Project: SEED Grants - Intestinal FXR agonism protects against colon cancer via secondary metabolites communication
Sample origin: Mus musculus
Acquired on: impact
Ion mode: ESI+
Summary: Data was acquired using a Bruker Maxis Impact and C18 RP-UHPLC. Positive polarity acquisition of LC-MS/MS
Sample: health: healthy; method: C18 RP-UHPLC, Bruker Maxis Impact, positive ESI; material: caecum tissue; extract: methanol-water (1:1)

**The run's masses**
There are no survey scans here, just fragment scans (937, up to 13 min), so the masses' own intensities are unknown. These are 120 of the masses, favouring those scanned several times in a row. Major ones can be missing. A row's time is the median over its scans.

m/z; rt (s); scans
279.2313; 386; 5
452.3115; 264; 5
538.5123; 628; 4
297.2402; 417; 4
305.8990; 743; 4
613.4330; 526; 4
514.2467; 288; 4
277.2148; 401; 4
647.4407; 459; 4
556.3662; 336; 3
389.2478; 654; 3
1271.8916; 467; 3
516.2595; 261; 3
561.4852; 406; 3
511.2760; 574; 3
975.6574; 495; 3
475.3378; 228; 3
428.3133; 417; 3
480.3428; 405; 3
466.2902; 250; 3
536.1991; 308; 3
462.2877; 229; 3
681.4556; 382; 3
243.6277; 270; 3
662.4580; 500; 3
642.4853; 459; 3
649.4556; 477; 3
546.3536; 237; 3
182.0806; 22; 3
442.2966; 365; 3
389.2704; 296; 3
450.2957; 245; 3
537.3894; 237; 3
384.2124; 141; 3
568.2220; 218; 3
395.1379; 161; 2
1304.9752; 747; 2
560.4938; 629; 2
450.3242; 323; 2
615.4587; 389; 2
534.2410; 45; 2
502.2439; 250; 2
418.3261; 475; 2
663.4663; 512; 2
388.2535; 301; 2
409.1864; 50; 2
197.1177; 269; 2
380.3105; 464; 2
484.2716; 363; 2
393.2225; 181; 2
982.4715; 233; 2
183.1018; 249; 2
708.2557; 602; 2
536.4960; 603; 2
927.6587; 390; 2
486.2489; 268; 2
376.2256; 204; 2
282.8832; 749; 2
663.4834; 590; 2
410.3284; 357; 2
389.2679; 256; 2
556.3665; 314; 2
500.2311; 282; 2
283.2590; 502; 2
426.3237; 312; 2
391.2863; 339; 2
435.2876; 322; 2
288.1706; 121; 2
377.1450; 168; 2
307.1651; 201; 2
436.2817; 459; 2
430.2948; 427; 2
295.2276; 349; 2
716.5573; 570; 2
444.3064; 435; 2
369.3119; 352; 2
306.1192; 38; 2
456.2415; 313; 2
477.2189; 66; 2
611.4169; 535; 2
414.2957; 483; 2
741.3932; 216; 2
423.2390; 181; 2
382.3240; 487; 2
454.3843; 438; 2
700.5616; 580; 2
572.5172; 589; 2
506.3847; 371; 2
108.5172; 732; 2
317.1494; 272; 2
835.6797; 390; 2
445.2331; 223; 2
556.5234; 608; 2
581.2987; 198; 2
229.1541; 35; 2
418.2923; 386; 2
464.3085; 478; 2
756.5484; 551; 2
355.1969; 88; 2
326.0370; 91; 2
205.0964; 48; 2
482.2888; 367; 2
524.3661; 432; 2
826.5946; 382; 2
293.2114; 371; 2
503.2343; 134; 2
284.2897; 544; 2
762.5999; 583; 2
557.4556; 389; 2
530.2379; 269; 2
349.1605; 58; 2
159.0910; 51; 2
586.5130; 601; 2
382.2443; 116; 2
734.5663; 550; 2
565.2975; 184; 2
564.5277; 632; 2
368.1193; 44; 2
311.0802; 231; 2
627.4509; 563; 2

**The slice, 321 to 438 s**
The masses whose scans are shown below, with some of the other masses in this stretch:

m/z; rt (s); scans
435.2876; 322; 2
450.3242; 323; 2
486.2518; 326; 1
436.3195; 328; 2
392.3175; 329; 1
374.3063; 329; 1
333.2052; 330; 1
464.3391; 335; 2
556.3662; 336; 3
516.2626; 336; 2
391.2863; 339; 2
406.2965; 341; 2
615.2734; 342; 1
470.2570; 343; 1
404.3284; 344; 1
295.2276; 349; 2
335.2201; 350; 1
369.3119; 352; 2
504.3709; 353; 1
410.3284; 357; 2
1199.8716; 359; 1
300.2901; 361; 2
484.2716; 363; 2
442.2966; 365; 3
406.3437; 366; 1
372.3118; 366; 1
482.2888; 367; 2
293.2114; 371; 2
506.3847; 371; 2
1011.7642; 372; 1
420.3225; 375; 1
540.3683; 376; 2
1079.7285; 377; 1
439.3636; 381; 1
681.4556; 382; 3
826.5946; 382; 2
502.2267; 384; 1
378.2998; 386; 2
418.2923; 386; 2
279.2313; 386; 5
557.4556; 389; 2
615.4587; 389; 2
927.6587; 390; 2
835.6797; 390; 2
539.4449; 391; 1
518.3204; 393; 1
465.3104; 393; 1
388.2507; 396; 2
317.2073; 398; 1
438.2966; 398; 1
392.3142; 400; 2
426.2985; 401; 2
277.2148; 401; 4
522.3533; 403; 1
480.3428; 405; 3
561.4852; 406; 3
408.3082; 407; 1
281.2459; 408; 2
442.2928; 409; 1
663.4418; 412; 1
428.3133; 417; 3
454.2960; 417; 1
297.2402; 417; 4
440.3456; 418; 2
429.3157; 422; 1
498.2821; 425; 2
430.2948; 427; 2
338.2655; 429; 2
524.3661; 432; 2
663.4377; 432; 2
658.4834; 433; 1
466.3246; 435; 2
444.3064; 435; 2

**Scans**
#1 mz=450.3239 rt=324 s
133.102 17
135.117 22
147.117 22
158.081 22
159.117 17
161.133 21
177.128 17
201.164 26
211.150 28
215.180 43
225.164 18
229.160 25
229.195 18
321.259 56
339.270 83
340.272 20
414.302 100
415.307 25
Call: [M+H]+ of C26H43NO5: Glycoursodeoxycholic acid, CC(CCC(=O)NCC(=O)O)C1CCC2C3C(O)CC4CC(O)CCC4(C)C3CCC12C, or an isomer much like it. Confidence 0.91. Likely class: Steroids and steroid derivatives.
Fragment ions:
m/z 133.102 C10H13+
m/z 135.117 C10H15+
m/z 147.117 C11H15+
m/z 158.081 C7H12NO3+
m/z 159.117 C12H15+
m/z 161.133 C12H17+
m/z 177.128 C12H17O+
m/z 201.164 C15H21+
m/z 211.150 C16H19+
m/z 215.180 C16H23+
m/z 225.164 C17H21+
m/z 229.160 C16H21O+
m/z 229.195 C17H25+
m/z 339.270 C24H35O+
m/z 414.302 C26H40NO3+ (2 H2O lost)

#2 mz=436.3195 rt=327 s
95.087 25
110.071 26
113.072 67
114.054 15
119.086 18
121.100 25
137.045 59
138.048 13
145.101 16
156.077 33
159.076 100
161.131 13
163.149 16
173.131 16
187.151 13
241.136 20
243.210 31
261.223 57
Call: Probably FA 18:3 amide of citrulline, C24H41N3O4, as [M+H]+. Confidence 0.76.
Fragment ions:
m/z 95.087 C7H11+
m/z 110.071 C5H8N3+
m/z 113.072 C5H9N2O+
m/z 114.054 C5H8NO2+
m/z 119.086 C9H11+
m/z 121.100 C9H13+
m/z 145.101 C11H13+
m/z 156.077 C6H10N3O2+
m/z 159.076 C6H11N2O3+
m/z 161.131 C12H17+
m/z 163.149 C12H19+
m/z 173.131 C13H17+
m/z 243.210 C18H27+ (C6H15N3O4 lost)
m/z 261.223 C18H29O+ (C6H13N3O3 lost)

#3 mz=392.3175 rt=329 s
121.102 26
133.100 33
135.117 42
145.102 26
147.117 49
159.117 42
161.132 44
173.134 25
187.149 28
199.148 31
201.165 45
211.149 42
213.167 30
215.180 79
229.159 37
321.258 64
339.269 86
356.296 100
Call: [M+H]+ of C24H41NO3; a weak lead is CC(CCC(N)=O)C1CCC2C3CCC4CC(O)CCC4(C)C3CC(O)C12C or something close to it. Confidence 0.52. Likely class: Steroids and steroid derivatives.
Candidates for C24H41NO3 [M+H]+, with the chance of each:
CC(CCC(N)=O)C1CCC2C3CCC4CC(O)CCC4(C)C3CC(O)C12C: 0.38
CC(CCC(N)=O)C1CCC2C3C(O)CC4CC(O)CCC4(C)C3CCC12C: 0.11
something else: 0.51
Fragment ions:
m/z 121.102 C9H13+
m/z 133.100 C10H13+
m/z 135.117 C10H15+
m/z 145.102 C11H13+
m/z 147.117 C11H15+
m/z 159.117 C12H15+
m/z 161.132 C12H17+
m/z 173.134 C13H17+
m/z 187.149 C14H19+
m/z 199.148 C15H19+
m/z 201.165 C15H21+ (C9H21NO3 lost)
m/z 211.149 C16H19+
m/z 215.180 C16H23+ (C8H19NO3 lost)
m/z 321.258 C24H33+
m/z 339.269 C24H35O+ (2 H2O + NH3 lost)
m/z 356.296 C24H38NO+ (2 H2O lost)

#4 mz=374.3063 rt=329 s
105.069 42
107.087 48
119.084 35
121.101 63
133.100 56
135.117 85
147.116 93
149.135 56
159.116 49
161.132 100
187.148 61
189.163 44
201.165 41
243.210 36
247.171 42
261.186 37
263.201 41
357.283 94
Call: Composition C24H40NO2+; not identified further. Confidence 0.98. Likely class: Steroids and steroid derivatives.
Fragment ions:
m/z 105.069 C8H9+
m/z 107.087 C8H11+
m/z 119.084 C9H11+
m/z 121.101 C9H13+
m/z 133.100 C10H13+
m/z 135.117 C10H15+
m/z 147.116 C11H15+
m/z 159.116 C12H15+
m/z 161.132 C12H17+
m/z 187.148 C14H19+ (C10H21NO2 lost)
m/z 189.163 C14H21+ (C10H19NO2 lost)
m/z 201.165 C15H21+ (C9H19NO2 lost)
m/z 243.210 C18H27+ (C6H13NO2 lost)
m/z 247.171 C16H23O2+ (C8H17N lost)
m/z 261.186 C17H25O2+ (C7H15N lost)
m/z 263.201 C17H27O2+ (C7H13N lost)

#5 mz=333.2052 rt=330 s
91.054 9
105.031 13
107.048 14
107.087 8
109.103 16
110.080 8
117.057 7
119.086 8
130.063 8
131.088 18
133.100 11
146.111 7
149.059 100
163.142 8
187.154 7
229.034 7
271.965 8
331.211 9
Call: Tentative composition C20H29O4+. Confidence 0.52.
Fragment ions:
m/z 91.054 C7H7+
m/z 107.048 C7H7O+
m/z 107.087 C8H11+
m/z 109.103 C8H13+
m/z 119.086 C9H11+
m/z 133.100 C10H13+
m/z 149.059 C9H9O2+ (C11H20O2 lost)

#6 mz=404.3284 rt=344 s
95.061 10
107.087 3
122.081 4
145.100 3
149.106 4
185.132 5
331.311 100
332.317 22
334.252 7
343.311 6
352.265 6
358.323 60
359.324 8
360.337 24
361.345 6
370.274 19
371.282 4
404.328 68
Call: Likely formula C24H41N3O2 ([M+H]+, ion C24H42N3O2+). Confidence 0.92. Likely class: Carboxylic acids and derivatives.
Candidates for C24H41N3O2 [M+H]+, with the chance of each:
CCCCCCCCC=CCCCCCCCC1NC(C(=O)O)Cc2[nH]cnc21 (in silico): 0.20
something else: 0.80
Fragment ions:
m/z 95.061 C5H7N2+
m/z 185.132 C14H17+
m/z 331.311 C22H39N2+ (C2H3NO2 lost)
m/z 334.252 C19H32N3O2+ (C5H10 lost)
m/z 343.311 C23H39N2+ (CH3NO2 lost)
m/z 358.323 C23H40N3+ (CH2O2 lost)
m/z 360.337 C23H42N3+ (CO2 lost)
m/z 404.328 C24H42N3O2+ precursor

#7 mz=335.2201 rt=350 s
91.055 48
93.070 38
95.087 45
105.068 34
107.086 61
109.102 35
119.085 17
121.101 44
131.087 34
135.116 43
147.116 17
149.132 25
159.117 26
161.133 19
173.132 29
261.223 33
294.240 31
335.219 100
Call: Composition C20H31O4+; not identified further. Confidence 1.00.
Fragment ions:
m/z 91.055 C7H7+
m/z 93.070 C7H9+
m/z 95.087 C7H11+
m/z 105.068 C8H9+
m/z 107.086 C8H11+
m/z 109.102 C8H13+
m/z 119.085 C9H11+
m/z 121.101 C9H13+
m/z 131.087 C10H11+
m/z 135.116 C10H15+
m/z 147.116 C11H15+ (C9H16O4 lost)
m/z 149.132 C11H17+ (C9H14O4 lost)
m/z 159.117 C12H15+ (C8H16O4 lost)
m/z 161.133 C12H17+ (C8H14O4 lost)
m/z 173.132 C13H17+ (C7H14O4 lost)
m/z 261.223 C18H29O+ (C2H2O3 lost)
m/z 335.219 C20H31O4+ precursor

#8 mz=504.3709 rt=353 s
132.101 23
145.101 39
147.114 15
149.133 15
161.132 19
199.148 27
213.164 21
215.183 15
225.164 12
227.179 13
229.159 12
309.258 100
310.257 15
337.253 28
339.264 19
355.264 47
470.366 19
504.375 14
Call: Likely formula C30H49NO5 ([M+H]+, ion C30H50NO5+). Confidence 0.85. Likely class: Steroids and steroid derivatives.
Candidates for C30H49NO5 [M+H]+, with the chance of each:
CC(C)CC(NC(=O)CCC(C)C1CCC2C3CCC4CC(O)CCC4(C)C3CC(=O)C12C)C(=O)O (in silico): 0.11
CCC(C)C(NC(=O)CCC(C)C1CCC2C3CCC4CC(O)CCC4(C)C3CC(=O)C12C)C(=O)O (in silico): 0.09
something else: 0.80
Fragment ions:
m/z 132.101 C6H14NO2+
m/z 145.101 C11H13+
m/z 149.133 C11H17+
m/z 161.132 C12H17+
m/z 199.148 C15H19+
m/z 213.164 C16H21+
m/z 225.164 C17H21+
m/z 227.179 C17H23+
m/z 229.159 C16H21O+
m/z 309.258 C23H33+ (C7H17NO5 lost)
m/z 339.264 C24H35O+ (C6H15NO4 lost)
m/z 355.264 C24H35O2+ (C6H15NO3 lost)

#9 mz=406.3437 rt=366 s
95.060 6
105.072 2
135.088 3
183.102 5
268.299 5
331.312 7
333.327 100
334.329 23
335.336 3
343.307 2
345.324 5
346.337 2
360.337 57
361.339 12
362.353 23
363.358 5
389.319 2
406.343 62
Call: Likely formula C24H43N3O2 ([M+H]+, ion C24H44N3O2+). Confidence 0.97. Likely class: Carboxylic acids and derivatives.
Fragment ions:
m/z 95.060 C5H7N2+
m/z 268.299 C18H38N+ (C6H6N2O2 lost)
m/z 331.312 C22H39N2+ (C2H5NO2 lost)
m/z 333.327 C22H41N2+ (C2H3NO2 lost)
m/z 345.324 C23H41N2+ (CH3NO2 lost)
m/z 360.337 C23H42N3+ (CH2O2 lost)
m/z 362.353 C23H44N3+ (CO2 lost)
m/z 406.343 C24H44N3O2+ precursor

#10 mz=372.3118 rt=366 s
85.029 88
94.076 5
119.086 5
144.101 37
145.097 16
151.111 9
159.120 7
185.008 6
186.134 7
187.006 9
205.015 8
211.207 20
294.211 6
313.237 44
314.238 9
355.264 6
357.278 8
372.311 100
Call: Composition C21H42NO4+; not identified further. Confidence 0.94. Likely class: Fatty Acyls.
Fragment ions:
m/z 85.029 C4H5O2+
m/z 119.086 C9H11+
m/z 144.101 C7H14NO2+
m/z 151.111 C10H15O+
m/z 211.207 C14H27O+ (C7H15NO3 lost)
m/z 313.237 C18H33O4+ (C3H9N lost)
m/z 372.311 C21H42NO4+ precursor

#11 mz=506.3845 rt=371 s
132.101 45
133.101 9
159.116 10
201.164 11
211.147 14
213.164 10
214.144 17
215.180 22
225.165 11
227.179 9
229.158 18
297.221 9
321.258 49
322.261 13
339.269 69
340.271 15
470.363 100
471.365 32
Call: Likely leucinodeoxycholic acid, CC(C)CC(NC(=O)CCC(C)C1CCC2C3CCC4CC(O)CCC4(C)C3CC(O)C12C)C(=O)O or a close isomer (C30H51NO5, [M+H]+). Confidence 0.75. Likely class: Steroids and steroid derivatives.
Fragment ions:
m/z 132.101 C6H14NO2+
m/z 133.101 C10H13+
m/z 159.116 C12H15+
m/z 201.164 C15H21+
m/z 211.147 C16H19+
m/z 213.164 C16H21+
m/z 214.144 C11H20NO3+
m/z 215.180 C16H23+
m/z 225.165 C17H21+
m/z 227.179 C17H23+
m/z 229.158 C16H21O+
m/z 470.363 C30H48NO3+ (2 H2O lost)

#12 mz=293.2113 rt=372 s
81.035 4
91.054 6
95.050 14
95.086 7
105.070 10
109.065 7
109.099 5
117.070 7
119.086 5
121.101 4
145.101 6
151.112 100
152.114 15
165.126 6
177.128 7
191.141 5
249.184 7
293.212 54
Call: Composition C18H29O3+; not identified further. Confidence 1.00.
Candidates for C18H28O3 [M+H]+, with the chance of each:
CCCCCc1ccc(C=CCCCCCCC(=O)O)o1 (in silico): 0.12
something else: 0.88
Fragment ions:
m/z 91.054 C7H7+
m/z 95.050 C6H7O+ (C12H22O2 lost)
m/z 95.086 C7H11+ (C11H18O3 lost)
m/z 105.070 C8H9+ (C10H20O3 lost)
m/z 109.065 C7H9O+ (C11H20O2 lost)
m/z 109.099 C8H13+ (C10H16O3 lost)
m/z 117.070 C9H9+ (C9H20O3 lost)
m/z 119.086 C9H11+ (C9H18O3 lost)
m/z 121.101 C9H13+ (C9H16O3 lost)
m/z 145.101 C11H13+ (C7H16O3 lost)
m/z 151.112 C10H15O+ (C8H14O2 lost)
m/z 165.126 C11H17O+ (C7H12O2 lost)
m/z 177.128 C12H17O+ (C6H12O2 lost)
m/z 191.141 C13H19O+ (C5H10O2 lost)
m/z 249.184 C16H25O2+ (C2H4O lost)
m/z 293.212 C18H29O3+ precursor

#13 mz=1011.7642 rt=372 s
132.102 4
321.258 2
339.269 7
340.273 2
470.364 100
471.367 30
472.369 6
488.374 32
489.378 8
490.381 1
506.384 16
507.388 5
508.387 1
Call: Elutes with scan 11, and together they fit one molecule, C30H51NO5, as [M+H]+ there and [2M+H]+ here. So this ion is probably C60H103N2O10+.
Fragment ions:
m/z 132.102 C6H14NO2+
m/z 339.269 C24H35O+
m/z 470.364 C30H48NO3+
m/z 488.374 C30H50NO4+
m/z 506.384 C30H52NO5+

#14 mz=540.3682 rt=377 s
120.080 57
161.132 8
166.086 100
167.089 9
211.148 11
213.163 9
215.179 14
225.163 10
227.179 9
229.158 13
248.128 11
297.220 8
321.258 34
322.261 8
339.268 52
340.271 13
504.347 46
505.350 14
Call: Likely Phe-DCA, CC(CCC(=O)NC(Cc1ccccc1)C(=O)O)C1CCC2C3CCC4CC(O)CCC4(C)C3CC(O)C12C (C33H49NO5, [M+H]+). Confidence 0.73. Likely class: Steroids and steroid derivatives.
Candidates for C33H49NO5 [M+H]+, with the chance of each:
Phe-DCA, CC(CCC(=O)NC(Cc1ccccc1)C(=O)O)C1CCC2C3CCC4CC(O)CCC4(C)C3CC(O)C12C: 0.73
Phenylalanine conjugated chenodeoxycholic acid, CC(CCC(=O)NC(Cc1ccccc1)C(=O)O)C1CCC2C3C(O)CC4CC(O)CCC4(C)C3CCC12C: 0.04
something else: 0.23
Fragment ions:
m/z 120.080 C8H10N+ phenylalanine immonium
m/z 161.132 C12H17+
m/z 166.086 C9H12NO2+ (piece *NC(Cc1ccccc1)C(=O)O)
m/z 211.148 C16H19+
m/z 213.163 C16H21+
m/z 215.179 C16H23+
m/z 225.163 C17H21+
m/z 227.179 C17H23+
m/z 229.158 C16H21O+
m/z 248.128 C14H18NO3+ (piece *C(C)CCC(=O)NC(Cc1ccccc1)C(=O)O)
m/z 297.220 C21H29O+
m/z 321.258 C24H33+
m/z 339.268 C24H35O+
m/z 504.347 C33H46NO3+ (2 H2O lost)

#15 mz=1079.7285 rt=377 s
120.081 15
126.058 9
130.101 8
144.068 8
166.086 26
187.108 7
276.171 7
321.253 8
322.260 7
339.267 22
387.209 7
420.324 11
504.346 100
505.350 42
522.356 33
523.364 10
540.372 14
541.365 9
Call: Elutes with scan 14, and together they fit one molecule, C33H49NO5, as [M+H]+ there and [2M+H]+ here. So this ion is probably C66H99N2O10+.
Fragment ions:
m/z 120.081 C8H10N+
m/z 166.086 C9H12NO2+
m/z 187.108 C8H15N2O3+
m/z 322.260 C16H36NO5+
m/z 420.324 C29H42NO+
m/z 504.346 C33H46NO3+

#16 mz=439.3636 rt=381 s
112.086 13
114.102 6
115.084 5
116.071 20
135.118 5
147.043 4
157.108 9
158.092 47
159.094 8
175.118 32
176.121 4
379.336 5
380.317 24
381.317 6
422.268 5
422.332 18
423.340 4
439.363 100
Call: Likely formula C24H46N4O3 ([M+H]+, ion C24H47N4O3+). Confidence 0.96. Likely class: Carboxylic acids and derivatives.
Fragment ions:
m/z 112.086 C5H10N3+
m/z 114.102 C5H12N3+
m/z 116.071 C5H10NO2+
m/z 135.118 C10H15+
m/z 147.043 C9H7O2+
m/z 157.108 C6H13N4O+
m/z 158.092 C6H12N3O2+
m/z 175.118 C6H15N4O2+
m/z 380.317 C23H42NO3+ (CH5N3 lost)
m/z 422.332 C24H44N3O3+ (NH3 lost)
m/z 439.363 C24H47N4O3+ precursor

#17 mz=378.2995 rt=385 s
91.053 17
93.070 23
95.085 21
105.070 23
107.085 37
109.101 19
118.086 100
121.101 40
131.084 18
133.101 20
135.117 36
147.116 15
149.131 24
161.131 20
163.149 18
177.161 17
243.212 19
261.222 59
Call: Composition C23H40NO3+; not identified further. Confidence 1.00.
Fragment ions:
m/z 91.053 C7H7+
m/z 93.070 C7H9+
m/z 95.085 C7H11+
m/z 105.070 C8H9+
m/z 107.085 C8H11+
m/z 109.101 C8H13+
m/z 118.086 C5H12NO2+
m/z 121.101 C9H13+
m/z 131.084 C10H11+
m/z 133.101 C10H13+
m/z 135.117 C10H15+
m/z 147.116 C11H15+
m/z 149.131 C11H17+
m/z 161.131 C12H17+
m/z 163.149 C12H19+
m/z 243.212 C18H27+ (C5H13NO3 lost)
m/z 261.222 C18H29O+ (C5H11NO2 lost)

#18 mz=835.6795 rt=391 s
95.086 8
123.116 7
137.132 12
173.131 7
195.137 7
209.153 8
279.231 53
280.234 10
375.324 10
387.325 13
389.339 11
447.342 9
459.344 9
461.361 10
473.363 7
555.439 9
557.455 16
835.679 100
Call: Tentative composition C54H91O6+.
Fragment ions:
m/z 95.086 C7H11+
m/z 123.116 C9H15+
m/z 137.132 C10H17+
m/z 173.131 C13H17+
m/z 195.137 C12H19O2+
m/z 209.153 C13H21O2+
m/z 279.231 C18H31O2+
m/z 375.324 C25H43O2+
m/z 387.325 C26H43O2+
m/z 389.339 C26H45O2+
m/z 447.342 C28H47O4+
m/z 459.344 C29H47O4+
m/z 461.361 C29H49O4+
m/z 473.363 C30H49O4+
m/z 555.439 C36H59O4+
m/z 557.455 C36H61O4+
m/z 835.679 C54H91O6+ precursor

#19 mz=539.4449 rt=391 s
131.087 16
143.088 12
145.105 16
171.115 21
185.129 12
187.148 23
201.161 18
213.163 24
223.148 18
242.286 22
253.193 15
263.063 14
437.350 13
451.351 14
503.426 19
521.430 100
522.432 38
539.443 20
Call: Tentative composition C36H59O3+. Another ion of the same compound would help confirm this. Confidence 0.83.
Fragment ions:
m/z 131.087 C10H11+
m/z 171.115 C13H15+
m/z 187.148 C14H19+
m/z 201.161 C15H21+
m/z 213.163 C16H21+
m/z 223.148 C17H19+
m/z 253.193 C19H25+
m/z 451.351 C31H47O2+ (C5H12O lost)
m/z 503.426 C36H55O+ (2 H2O lost)
m/z 521.430 C36H57O2+ (H2O lost)
m/z 539.443 C36H59O3+ precursor

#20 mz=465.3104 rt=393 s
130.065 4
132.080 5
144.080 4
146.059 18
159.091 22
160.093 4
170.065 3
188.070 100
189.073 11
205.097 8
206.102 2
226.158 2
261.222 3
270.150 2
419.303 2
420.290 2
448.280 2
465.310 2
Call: Likely formula C29H40N2O3 ([M+H]+, ion C29H41N2O3+). Confidence 0.98. Likely class: Carboxylic acids and derivatives.
Fragment ions:
m/z 130.065 C9H8N+
m/z 132.080 C9H10N+
m/z 146.059 C9H8NO+
m/z 159.091 C10H11N2+
m/z 188.070 C11H10NO2+
m/z 205.097 C11H13N2O2+
m/z 465.310 C29H41N2O3+ precursor

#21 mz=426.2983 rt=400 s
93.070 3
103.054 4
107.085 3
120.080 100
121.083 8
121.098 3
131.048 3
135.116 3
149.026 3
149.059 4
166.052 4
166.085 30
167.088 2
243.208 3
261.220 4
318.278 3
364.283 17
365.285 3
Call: Likely formula C27H39NO3 ([M+H]+, ion C27H40NO3+). Confidence 0.96. Likely class: Carboxylic acids and derivatives.
Fragment ions:
m/z 120.080 C8H10N+
m/z 166.085 C9H12NO2+
m/z 261.220 C18H29O+ (C9H11NO2 lost)

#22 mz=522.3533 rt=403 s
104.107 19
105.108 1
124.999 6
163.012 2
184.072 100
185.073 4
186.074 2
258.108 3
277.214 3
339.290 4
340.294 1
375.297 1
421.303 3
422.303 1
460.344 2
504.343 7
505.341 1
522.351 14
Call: Composition C26H53NO7P+; not identified further. Confidence 1.00. Likely class: Glycerophospholipids.
Fragment ions:
m/z 104.107 C5H14NO+
m/z 124.999 C2H6O4P+
m/z 184.072 C5H15NO4P+
m/z 339.290 C21H39O3+ (C5H14NO4P lost)
m/z 504.343 C26H51NO6P+ (H2O lost)
m/z 522.351 C26H53NO7P+ precursor

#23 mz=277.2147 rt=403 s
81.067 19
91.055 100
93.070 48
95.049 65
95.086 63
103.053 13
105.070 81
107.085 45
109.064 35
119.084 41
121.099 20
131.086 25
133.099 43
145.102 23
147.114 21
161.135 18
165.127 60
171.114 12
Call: Composition C18H29O2+; not identified further. Confidence 0.98.
Fragment ions:
m/z 91.055 C7H7+ (C11H22O2 lost)
m/z 93.070 C7H9+ (C11H20O2 lost)
m/z 95.049 C6H7O+ (C12H22O lost)
m/z 95.086 C7H11+ (C11H18O2 lost)
m/z 103.053 C8H7+ (C10H22O2 lost)
m/z 105.070 C8H9+ (C10H20O2 lost)
m/z 107.085 C8H11+ (C10H18O2 lost)
m/z 109.064 C7H9O+ (C11H20O lost)
m/z 119.084 C9H11+ (C9H18O2 lost)
m/z 121.099 C9H13+ (C9H16O2 lost)
m/z 131.086 C10H11+ (C8H18O2 lost)
m/z 133.099 C10H13+ (C8H16O2 lost)
m/z 145.102 C11H13+ (C7H16O2 lost)
m/z 165.127 C11H17O+ (C7H12O lost)

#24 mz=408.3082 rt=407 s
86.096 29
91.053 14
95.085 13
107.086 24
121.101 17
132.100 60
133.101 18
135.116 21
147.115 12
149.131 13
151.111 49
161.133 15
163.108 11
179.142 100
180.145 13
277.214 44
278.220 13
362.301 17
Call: Likely formula C24H41NO4 ([M+H]+, ion C24H42NO4+). Confidence 0.96. Likely class: Carboxylic acids and derivatives.
Fragment ions:
m/z 86.096 C5H12N+
m/z 91.053 C7H7+
m/z 95.085 C7H11+
m/z 107.086 C8H11+
m/z 121.101 C9H13+
m/z 132.100 C6H14NO2+
m/z 135.116 C10H15+
m/z 147.115 C11H15+
m/z 149.131 C11H17+
m/z 151.111 C10H15O+
m/z 161.133 C12H17+
m/z 179.142 C12H19O+
m/z 277.214 C18H29O2+ (C6H13NO2 lost)
m/z 362.301 C23H40NO2+ (CH2O2 lost)

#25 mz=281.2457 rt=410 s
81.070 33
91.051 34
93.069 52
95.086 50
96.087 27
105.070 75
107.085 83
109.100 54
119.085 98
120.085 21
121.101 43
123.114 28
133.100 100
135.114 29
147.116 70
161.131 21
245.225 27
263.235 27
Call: Tentative composition C18H33O2+. A better scan would help confirm this. Confidence 0.66.
Fragment ions:
m/z 81.070 C6H9+
m/z 93.069 C7H9+ (C11H24O2 lost)
m/z 95.086 C7H11+ (C11H22O2 lost)
m/z 105.070 C8H9+
m/z 107.085 C8H11+ (C10H22O2 lost)
m/z 109.100 C8H13+ (C10H20O2 lost)
m/z 119.085 C9H11+
m/z 121.101 C9H13+ (C9H20O2 lost)
m/z 133.100 C10H13+
m/z 147.116 C11H15+
m/z 245.225 C18H29+ (2 H2O lost)
m/z 263.235 C18H31O+ (H2O lost)

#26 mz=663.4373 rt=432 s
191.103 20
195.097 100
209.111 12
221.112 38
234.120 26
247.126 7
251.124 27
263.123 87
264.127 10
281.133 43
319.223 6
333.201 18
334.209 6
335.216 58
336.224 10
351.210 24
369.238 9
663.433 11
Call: Likely formula C36H64O9 ([M+Na]+, ion C36H64NaO9+). Confidence 0.77.
Fragment ions:
m/z 191.103 C10H16NaO2+
m/z 195.097 C9H16NaO3+
m/z 221.112 C11H18NaO3+
m/z 251.124 C12H20NaO4+
m/z 263.123 C13H20NaO4+
m/z 333.201 C18H30NaO4+
m/z 335.216 C18H32NaO4+
m/z 369.238 C22H34NaO3+

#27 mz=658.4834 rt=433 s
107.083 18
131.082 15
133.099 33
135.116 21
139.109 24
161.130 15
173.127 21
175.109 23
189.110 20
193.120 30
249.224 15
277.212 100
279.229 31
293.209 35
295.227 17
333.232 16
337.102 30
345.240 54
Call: Elutes with scan 26, and together they fit one molecule, C36H64O9, as [M+Na]+ there and [M+NH4]+ here. The ion is then C36H68NO9+.
Fragment ions:
m/z 133.099 C10H13+
m/z 135.116 C10H15+
m/z 161.130 C12H17+
m/z 189.110 C9H17O4+
m/z 193.120 C12H17O2+
m/z 279.229 C18H31O2+
m/z 293.209 C18H29O3+
m/z 295.227 C18H31O3+
m/z 345.240 C22H33O3+

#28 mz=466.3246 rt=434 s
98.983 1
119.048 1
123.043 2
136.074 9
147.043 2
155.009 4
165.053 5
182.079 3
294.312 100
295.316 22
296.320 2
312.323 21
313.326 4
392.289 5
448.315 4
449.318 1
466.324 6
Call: Tentative composition C23H49NO6P+. A better scan would help confirm this. Confidence 0.53.
Fragment ions:
m/z 136.074 C8H10NO+
m/z 155.009 C3H8O5P+
m/z 165.053 C9H9O3+
m/z 294.312 C20H40N+ (C3H9O6P lost)
m/z 312.323 C20H42NO+ (C3H7O5P lost)
m/z 392.289 C20H43NO4P+ (C3H6O2 lost)
m/z 448.315 C23H47NO5P+ (H2O lost)
m/z 466.324 C23H49NO6P+ precursor

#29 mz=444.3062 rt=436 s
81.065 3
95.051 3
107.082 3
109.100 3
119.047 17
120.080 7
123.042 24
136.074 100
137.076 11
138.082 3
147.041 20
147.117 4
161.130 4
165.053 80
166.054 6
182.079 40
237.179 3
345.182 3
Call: A weak lead: FA 18:2 amide of tyrosine, C27H41NO4, [M+H]+. Confidence 0.59.
Fragment ions:
m/z 119.047 C8H7O+
m/z 120.080 C8H10N+
m/z 123.042 C7H7O2+
m/z 136.074 C8H10NO+
m/z 165.053 C9H9O3+
m/z 182.079 C9H12NO3+

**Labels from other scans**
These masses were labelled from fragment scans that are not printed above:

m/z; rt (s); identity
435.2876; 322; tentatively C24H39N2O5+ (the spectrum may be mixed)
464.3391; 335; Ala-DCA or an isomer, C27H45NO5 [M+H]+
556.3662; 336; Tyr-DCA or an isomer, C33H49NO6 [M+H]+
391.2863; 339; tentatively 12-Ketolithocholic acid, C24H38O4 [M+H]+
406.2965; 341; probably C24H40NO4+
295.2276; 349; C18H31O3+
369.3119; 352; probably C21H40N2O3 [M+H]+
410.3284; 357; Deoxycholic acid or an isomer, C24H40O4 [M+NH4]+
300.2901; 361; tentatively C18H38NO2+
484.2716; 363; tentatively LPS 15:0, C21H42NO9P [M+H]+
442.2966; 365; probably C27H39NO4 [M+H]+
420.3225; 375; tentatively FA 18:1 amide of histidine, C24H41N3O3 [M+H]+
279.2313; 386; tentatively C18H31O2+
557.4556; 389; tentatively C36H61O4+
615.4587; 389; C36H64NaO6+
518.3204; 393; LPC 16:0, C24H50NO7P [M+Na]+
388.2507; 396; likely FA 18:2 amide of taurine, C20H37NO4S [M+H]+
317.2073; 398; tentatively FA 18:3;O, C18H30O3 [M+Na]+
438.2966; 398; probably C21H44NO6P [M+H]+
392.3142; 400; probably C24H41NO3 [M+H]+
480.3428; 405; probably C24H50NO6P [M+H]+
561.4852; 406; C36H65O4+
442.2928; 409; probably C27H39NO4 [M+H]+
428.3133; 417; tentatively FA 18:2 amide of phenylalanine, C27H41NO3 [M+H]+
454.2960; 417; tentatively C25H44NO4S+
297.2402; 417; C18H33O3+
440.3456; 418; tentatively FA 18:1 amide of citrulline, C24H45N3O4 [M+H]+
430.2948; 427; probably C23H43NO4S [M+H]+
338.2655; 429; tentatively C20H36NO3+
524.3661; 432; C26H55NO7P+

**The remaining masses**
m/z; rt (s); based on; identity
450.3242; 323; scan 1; Glycoursodeoxycholic acid or an isomer, C26H43NO5 [M+H]+
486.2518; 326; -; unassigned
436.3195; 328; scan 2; likely FA 18:3 amide of citrulline, C24H41N3O4 [M+H]+
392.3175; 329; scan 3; tentatively CC(CCC(N)=O)C1CCC2C3CCC4CC(O)CCC4(C)C3CC(O)C12C or an isomer, C24H41NO3 [M+H]+
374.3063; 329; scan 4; C24H40NO2+
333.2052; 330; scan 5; tentatively C20H29O4+
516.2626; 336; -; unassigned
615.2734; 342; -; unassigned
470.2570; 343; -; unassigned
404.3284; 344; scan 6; probably C24H41N3O2 [M+H]+
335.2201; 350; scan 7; C20H31O4+
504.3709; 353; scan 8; probably C30H49NO5 [M+H]+
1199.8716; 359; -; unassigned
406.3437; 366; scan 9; probably C24H43N3O2 [M+H]+
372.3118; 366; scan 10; C21H42NO4+
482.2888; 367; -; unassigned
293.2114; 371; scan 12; C18H29O3+
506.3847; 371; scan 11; likely leucinodeoxycholic acid or an isomer, C30H51NO5 [M+H]+
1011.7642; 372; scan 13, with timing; probably [2M+H]+ of the molecule that gives 506.3847 (likely leucinodeoxycholic acid or an isomer)
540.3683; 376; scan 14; likely Phe-DCA, C33H49NO5 [M+H]+
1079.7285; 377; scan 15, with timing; probably [2M+H]+ of the molecule that gives 540.3683 (likely Phe-DCA)
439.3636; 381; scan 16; probably C24H46N4O3 [M+H]+
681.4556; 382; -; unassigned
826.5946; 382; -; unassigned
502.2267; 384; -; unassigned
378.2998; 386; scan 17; C23H40NO3+
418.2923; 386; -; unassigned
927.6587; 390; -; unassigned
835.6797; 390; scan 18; tentatively C54H91O6+
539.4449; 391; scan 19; tentatively C36H59O3+
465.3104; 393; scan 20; probably C29H40N2O3 [M+H]+
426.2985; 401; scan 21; probably C27H39NO3 [M+H]+
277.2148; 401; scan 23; C18H29O2+
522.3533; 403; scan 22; C26H53NO7P+
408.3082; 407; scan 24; probably C24H41NO4 [M+H]+
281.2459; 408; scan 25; tentatively C18H33O2+
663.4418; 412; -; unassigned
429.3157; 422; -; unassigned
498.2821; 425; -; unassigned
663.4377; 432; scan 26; probably C36H64O9 [M+Na]+
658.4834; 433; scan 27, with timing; probably [M+NH4]+ of the molecule that gives 663.4377 (C36H64O9)
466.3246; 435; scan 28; tentatively C23H49NO6P+
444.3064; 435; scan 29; tentatively FA 18:2 amide of tyrosine, C27H41NO4 [M+H]+

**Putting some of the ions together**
- At 371 s, 2 masses probably come from one molecule, likely leucinodeoxycholic acid or an isomer (C30H51NO5): 506.3847 [M+H]+ and 1011.7642 [2M+H]+.
- At 376 s, 2 masses probably come from one molecule, likely Phe-DCA (C33H49NO5): 540.3683 [M+H]+ and 1079.7285 [2M+H]+.
- At 432 s, 2 masses probably come from one molecule, C36H64O9: 663.4377 [M+Na]+ and 658.4834 [M+NH4]+.